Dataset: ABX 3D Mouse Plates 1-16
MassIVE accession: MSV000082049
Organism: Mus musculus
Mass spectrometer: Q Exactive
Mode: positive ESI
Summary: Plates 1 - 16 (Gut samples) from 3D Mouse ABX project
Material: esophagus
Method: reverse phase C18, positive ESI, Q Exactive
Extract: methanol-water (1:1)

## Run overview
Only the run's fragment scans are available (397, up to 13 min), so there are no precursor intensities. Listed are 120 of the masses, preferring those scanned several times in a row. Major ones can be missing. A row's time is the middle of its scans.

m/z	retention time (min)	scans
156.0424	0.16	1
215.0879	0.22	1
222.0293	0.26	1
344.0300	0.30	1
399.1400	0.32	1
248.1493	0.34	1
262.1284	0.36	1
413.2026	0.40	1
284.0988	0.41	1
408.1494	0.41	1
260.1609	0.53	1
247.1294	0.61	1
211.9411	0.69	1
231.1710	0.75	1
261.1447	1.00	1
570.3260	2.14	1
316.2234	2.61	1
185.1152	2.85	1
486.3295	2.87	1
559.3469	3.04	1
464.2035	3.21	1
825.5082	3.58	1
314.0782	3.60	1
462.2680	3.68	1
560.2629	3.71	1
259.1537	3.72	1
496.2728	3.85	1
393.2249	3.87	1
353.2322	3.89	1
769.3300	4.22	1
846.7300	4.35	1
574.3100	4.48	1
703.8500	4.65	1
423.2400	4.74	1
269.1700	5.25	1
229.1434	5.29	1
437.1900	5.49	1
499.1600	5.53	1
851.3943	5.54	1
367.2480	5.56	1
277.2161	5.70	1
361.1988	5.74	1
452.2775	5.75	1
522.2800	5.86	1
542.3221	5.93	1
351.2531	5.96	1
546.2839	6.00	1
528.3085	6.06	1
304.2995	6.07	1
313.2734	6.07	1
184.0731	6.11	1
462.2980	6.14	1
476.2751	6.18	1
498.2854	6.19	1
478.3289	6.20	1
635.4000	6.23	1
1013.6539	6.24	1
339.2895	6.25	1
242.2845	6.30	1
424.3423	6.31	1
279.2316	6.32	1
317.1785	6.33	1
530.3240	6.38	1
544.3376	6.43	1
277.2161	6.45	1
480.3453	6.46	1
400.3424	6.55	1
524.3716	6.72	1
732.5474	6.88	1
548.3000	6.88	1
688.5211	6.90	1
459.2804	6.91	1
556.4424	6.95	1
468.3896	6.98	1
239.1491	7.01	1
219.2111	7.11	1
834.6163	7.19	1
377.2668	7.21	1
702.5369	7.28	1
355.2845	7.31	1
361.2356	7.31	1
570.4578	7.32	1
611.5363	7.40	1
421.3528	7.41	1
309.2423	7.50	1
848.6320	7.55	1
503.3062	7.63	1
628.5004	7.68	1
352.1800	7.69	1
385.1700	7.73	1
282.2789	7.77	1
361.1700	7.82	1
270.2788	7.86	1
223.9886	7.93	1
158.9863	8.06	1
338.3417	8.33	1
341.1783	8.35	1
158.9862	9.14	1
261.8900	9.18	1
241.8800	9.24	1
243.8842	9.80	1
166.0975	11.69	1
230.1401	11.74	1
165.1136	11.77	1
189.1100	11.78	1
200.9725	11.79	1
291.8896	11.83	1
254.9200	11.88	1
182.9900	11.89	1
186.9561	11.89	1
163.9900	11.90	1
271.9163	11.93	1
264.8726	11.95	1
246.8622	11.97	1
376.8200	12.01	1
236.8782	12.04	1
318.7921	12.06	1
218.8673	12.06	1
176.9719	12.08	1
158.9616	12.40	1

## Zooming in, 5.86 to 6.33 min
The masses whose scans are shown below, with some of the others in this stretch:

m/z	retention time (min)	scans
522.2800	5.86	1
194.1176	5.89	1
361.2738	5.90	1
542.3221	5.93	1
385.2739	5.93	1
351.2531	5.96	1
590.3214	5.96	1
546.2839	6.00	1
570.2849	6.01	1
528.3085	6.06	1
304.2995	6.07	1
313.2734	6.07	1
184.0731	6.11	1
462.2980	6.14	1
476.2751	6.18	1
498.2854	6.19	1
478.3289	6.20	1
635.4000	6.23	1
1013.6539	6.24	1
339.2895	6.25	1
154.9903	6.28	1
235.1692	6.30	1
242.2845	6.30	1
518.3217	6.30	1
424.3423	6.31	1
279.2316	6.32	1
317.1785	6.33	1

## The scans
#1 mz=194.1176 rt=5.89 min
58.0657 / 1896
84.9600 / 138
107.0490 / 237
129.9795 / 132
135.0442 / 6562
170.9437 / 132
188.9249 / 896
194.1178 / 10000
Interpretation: Tentatively (4-carboxyphenyl)methyl-trimethylazanium, C[N+](C)(C)Cc1ccc(C(=O)O)cc1 (C11H16NO2, [M]+).
Annotated peaks: 194.1178: C11H16NO2+ (precursor); 135.0442: C8H7O2+ (loss of C3H9N); 58.0657: C3H8N+ (loss of C8H8O2)
Ranked candidates for C11H16NO2 [M]+: (4-carboxyphenyl)methyl-trimethylazanium, C[N+](C)(C)Cc1ccc(C(=O)O)cc1 57%; (3-carboxyphenyl)methyl-trimethylazanium, C[N+](C)(C)Cc1cccc(C(=O)O)c1 6%; none of these 37%

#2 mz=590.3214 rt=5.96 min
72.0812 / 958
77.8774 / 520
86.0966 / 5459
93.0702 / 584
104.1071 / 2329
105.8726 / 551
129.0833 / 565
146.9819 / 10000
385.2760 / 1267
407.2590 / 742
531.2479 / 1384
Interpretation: Tentatively the lipid LPC 22:6 (C30H50NO7P, [M+Na]+).
Annotated peaks: 531.2479: C27H41NaO7P+ (loss of C3H9N); 407.2590: C27H35O3+; 146.9819: C2H5NaO4P+; 104.1071: C5H14NO+; 93.0702: C7H9+; 86.0966: C5H12N+; 72.0812: C4H10N+

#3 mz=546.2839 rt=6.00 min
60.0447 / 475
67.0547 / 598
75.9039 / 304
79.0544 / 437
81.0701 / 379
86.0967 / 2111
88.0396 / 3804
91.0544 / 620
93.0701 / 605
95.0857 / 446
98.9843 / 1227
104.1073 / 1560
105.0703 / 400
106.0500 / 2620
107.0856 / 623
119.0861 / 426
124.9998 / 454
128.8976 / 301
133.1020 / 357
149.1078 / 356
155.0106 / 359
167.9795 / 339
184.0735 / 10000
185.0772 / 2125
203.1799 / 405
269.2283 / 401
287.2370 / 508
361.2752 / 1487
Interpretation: Tentatively the lipid LPS 20:4 (C26H44NO9P, [M+H]+).
Annotated peaks: 361.2752: C23H37O3+ (loss of C3H8NO6P); 287.2370: C20H31O+; 203.1799: C15H23+; 184.0735: C5H15NO4P+; 124.9998: C2H6O4P+; 119.0861: C9H11+; 107.0856: C8H11+; 106.0500: C3H8NO3+; 105.0703: C8H9+; 104.1073: C5H14NO+; 98.9843: H4O4P+; 95.0857: C7H11+; 93.0701: C7H9+; 91.0544: C7H7+; 88.0396: C3H6NO2+; 86.0967: C5H12N+; 79.0544: C6H7+; 67.0547: C5H7+; 60.0447: C2H6NO+

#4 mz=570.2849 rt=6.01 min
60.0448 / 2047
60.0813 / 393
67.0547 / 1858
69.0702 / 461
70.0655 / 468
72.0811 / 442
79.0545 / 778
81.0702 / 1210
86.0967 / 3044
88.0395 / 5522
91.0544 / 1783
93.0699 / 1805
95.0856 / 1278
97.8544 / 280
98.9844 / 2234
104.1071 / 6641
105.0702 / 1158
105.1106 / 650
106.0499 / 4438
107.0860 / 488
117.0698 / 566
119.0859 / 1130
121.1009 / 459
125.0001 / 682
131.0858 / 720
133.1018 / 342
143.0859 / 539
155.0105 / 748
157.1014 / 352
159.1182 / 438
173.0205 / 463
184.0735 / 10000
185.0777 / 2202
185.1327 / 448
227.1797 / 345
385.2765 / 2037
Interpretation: Tentatively the lipid LPS 22:6 (C28H44NO9P, [M+H]+).
Annotated peaks: 185.1327: C14H17+; 184.0735: C5H15NO4P+; 173.0205: C3H10O6P+; 155.0105: C3H8O5P+; 143.0859: C11H11+; 131.0858: C10H11+; 125.0001: C2H6O4P+; 121.1009: C9H13+; 119.0859: C9H11+; 117.0698: C9H9+; 107.0860: C8H11+; 106.0499: C3H8NO3+; 105.0702: C8H9+; 104.1071: C5H14NO+; 98.9844: H4O4P+; 95.0856: C7H11+; 93.0699: C7H9+; 91.0544: C7H7+; 88.0395: C3H6NO2+; 86.0967: C5H12N+; 81.0702: C6H9+; 79.0545: C6H7+; 72.0811: C4H10N+; 70.0655: C4H8N+; 69.0702: C5H9+; 67.0547: C5H7+; 60.0448: C2H6NO+

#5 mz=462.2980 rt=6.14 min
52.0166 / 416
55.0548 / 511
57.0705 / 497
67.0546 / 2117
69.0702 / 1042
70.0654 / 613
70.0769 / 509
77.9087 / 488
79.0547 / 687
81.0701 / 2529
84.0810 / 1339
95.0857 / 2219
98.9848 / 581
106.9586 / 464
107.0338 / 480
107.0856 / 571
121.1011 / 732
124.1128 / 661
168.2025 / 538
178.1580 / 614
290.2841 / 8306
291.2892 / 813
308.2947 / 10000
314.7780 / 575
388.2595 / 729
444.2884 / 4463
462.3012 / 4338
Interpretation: Likely the lipid LPE O-18:3 (C23H44NO6P, [M+H]+).
Annotated peaks: 462.3012: C23H45NO6P+ (precursor); 444.2884: C23H43NO5P+ (loss of H2O); 308.2947: C20H38NO+ (loss of C3H7O5P); 290.2841: C20H36N+ (loss of C3H9O6P); 124.1128: C8H14N+; 121.1011: C9H13+; 107.0856: C8H11+; 98.9848: H4O4P+; 95.0857: C7H11+; 84.0810: C5H10N+; 81.0701: C6H9+; 79.0547: C6H7+; 70.0654: C4H8N+; 69.0702: C5H9+; 67.0546: C5H7+; 57.0705: C4H9+; 55.0548: C4H7+

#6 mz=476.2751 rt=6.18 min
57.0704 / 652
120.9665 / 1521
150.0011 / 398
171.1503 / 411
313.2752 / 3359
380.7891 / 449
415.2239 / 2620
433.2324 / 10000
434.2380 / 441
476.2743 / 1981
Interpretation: Tentatively the lipid LPE 16:0 (C21H44NO7P, [M+Na]+).
Annotated peaks: 476.2743: C21H44NNaO7P+ (precursor); 433.2324: C19H39NaO7P+ (loss of C2H5N); 415.2239: C19H37NaO6P+ (loss of C2H7NO); 313.2752: C19H37O3+ (loss of C2H7NNaO4P); 57.0704: C4H9+

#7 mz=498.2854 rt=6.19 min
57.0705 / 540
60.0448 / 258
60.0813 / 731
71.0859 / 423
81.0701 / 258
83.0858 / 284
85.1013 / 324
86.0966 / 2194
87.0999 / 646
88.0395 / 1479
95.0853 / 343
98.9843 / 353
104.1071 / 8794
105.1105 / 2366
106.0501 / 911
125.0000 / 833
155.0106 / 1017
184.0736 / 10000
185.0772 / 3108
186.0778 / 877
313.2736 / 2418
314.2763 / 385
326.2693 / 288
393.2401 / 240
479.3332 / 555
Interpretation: Likely the lipid LPS 16:0 (C22H44NO9P, [M+H]+).
Annotated peaks: 313.2736: C19H37O3+ (loss of C3H8NO6P); 184.0736: C5H15NO4P+; 155.0106: C3H8O5P+; 125.0000: C2H6O4P+; 106.0501: C3H8NO3+; 104.1071: C5H14NO+; 88.0395: C3H6NO2+; 86.0966: C5H12N+; 71.0859: C5H11+; 60.0813: C3H10N+; 57.0705: C4H9+

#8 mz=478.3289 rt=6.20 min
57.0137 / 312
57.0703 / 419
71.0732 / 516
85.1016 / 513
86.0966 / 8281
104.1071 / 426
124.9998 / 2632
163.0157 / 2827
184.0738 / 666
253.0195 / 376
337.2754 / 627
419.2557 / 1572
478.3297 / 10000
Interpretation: Likely the lipid LPC 16:0 (C24H50NO7P, [M+H-H2O]+).
Annotated peaks: 478.3297: C24H49NO6P+ (precursor); 419.2557: C21H40O6P+ (loss of C3H9N); 337.2754: C21H37O3+; 184.0738: C5H15NO4P+; 163.0157: C5H8O4P+; 124.9998: C2H6O4P+; 104.1071: C5H14NO+; 86.0966: C5H12N+; 85.1016: C6H13+; 57.0703: C4H9+

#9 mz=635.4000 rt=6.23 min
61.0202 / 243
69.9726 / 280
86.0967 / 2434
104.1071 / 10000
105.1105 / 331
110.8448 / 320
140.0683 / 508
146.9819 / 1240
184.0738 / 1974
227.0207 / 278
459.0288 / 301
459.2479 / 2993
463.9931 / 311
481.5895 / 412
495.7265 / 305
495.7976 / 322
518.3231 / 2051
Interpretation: Fragments with one fitting formula: 104.1071 C5H14NO+, 86.0967 C5H12N+.

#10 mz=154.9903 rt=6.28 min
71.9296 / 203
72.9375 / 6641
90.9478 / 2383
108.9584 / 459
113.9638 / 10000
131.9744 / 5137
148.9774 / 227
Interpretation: Reads as inorganic or metal-containing ion.

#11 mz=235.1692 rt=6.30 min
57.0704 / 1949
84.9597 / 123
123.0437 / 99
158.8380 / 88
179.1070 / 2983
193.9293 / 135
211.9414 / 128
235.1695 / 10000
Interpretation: Likely 3,5-Ditert-butyl-4-hydroxybenzaldehyde, CC(C)(C)c1cc(C=O)cc(C(C)(C)C)c1O (C15H22O2, [M+H]+).
Annotated peaks: 235.1695: C15H23O2+ (precursor); 179.1070: C11H15O2+ (loss of C4H8); 57.0704: C4H9+ (loss of C11H14O2)
Ranked candidates for C15H22O2 [M+H]+: 3,5-Ditert-butyl-4-hydroxybenzaldehyde, CC(C)(C)c1cc(C=O)cc(C(C)(C)C)c1O 88%; 3,5-Di-tert-butylsalicylaldehyde, CC(C)(C)c1cc(C=O)c(O)c(C(C)(C)C)c1 6%; none of these 6%

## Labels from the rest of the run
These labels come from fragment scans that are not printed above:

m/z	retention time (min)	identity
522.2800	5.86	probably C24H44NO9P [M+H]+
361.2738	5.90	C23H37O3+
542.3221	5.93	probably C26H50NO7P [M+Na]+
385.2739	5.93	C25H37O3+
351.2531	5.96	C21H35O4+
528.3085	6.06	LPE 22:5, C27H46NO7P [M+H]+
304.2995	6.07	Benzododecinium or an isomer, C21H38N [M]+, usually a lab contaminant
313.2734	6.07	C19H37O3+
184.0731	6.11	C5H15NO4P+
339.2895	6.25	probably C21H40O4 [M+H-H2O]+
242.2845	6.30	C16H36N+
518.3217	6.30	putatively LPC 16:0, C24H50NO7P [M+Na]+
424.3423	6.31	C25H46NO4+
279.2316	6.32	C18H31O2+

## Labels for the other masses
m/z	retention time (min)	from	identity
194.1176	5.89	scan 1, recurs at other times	tentatively (4-carboxyphenyl)methyl-trimethylazanium, C11H16NO2 [M]+, usually a lab contaminant (perhaps background, or a peak's tail)
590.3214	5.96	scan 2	tentatively LPC 22:6, C30H50NO7P [M+Na]+
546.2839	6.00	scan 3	tentatively LPS 20:4, C26H44NO9P [M+H]+
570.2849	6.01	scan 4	tentatively LPS 22:6, C28H44NO9P [M+H]+
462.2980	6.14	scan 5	likely LPE O-18:3, C23H44NO6P [M+H]+
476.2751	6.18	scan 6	tentatively LPE 16:0, C21H44NO7P [M+Na]+
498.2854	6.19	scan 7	likely LPS 16:0, C22H44NO9P [M+H]+
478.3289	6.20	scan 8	likely LPC 16:0, C24H50NO7P [M+H-H2O]+
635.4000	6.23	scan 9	no label
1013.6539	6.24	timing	probably [2M+Na]+ of the molecule that gives 518.3217 (putatively LPC 16:0)
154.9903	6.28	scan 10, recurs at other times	probably an inorganic or metal-containing ion (perhaps background, or a peak's tail)
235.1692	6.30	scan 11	likely 3,5-Ditert-butyl-4-hydroxybenzaldehyde, C15H22O2 [M+H]+, usually a lab contaminant
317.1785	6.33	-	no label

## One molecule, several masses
- At 6.30 min, 2 masses probably come from one molecule, putatively LPC 16:0 (C24H50NO7P): 518.3217 [M+Na]+ and 1013.6539 [2M+Na]+.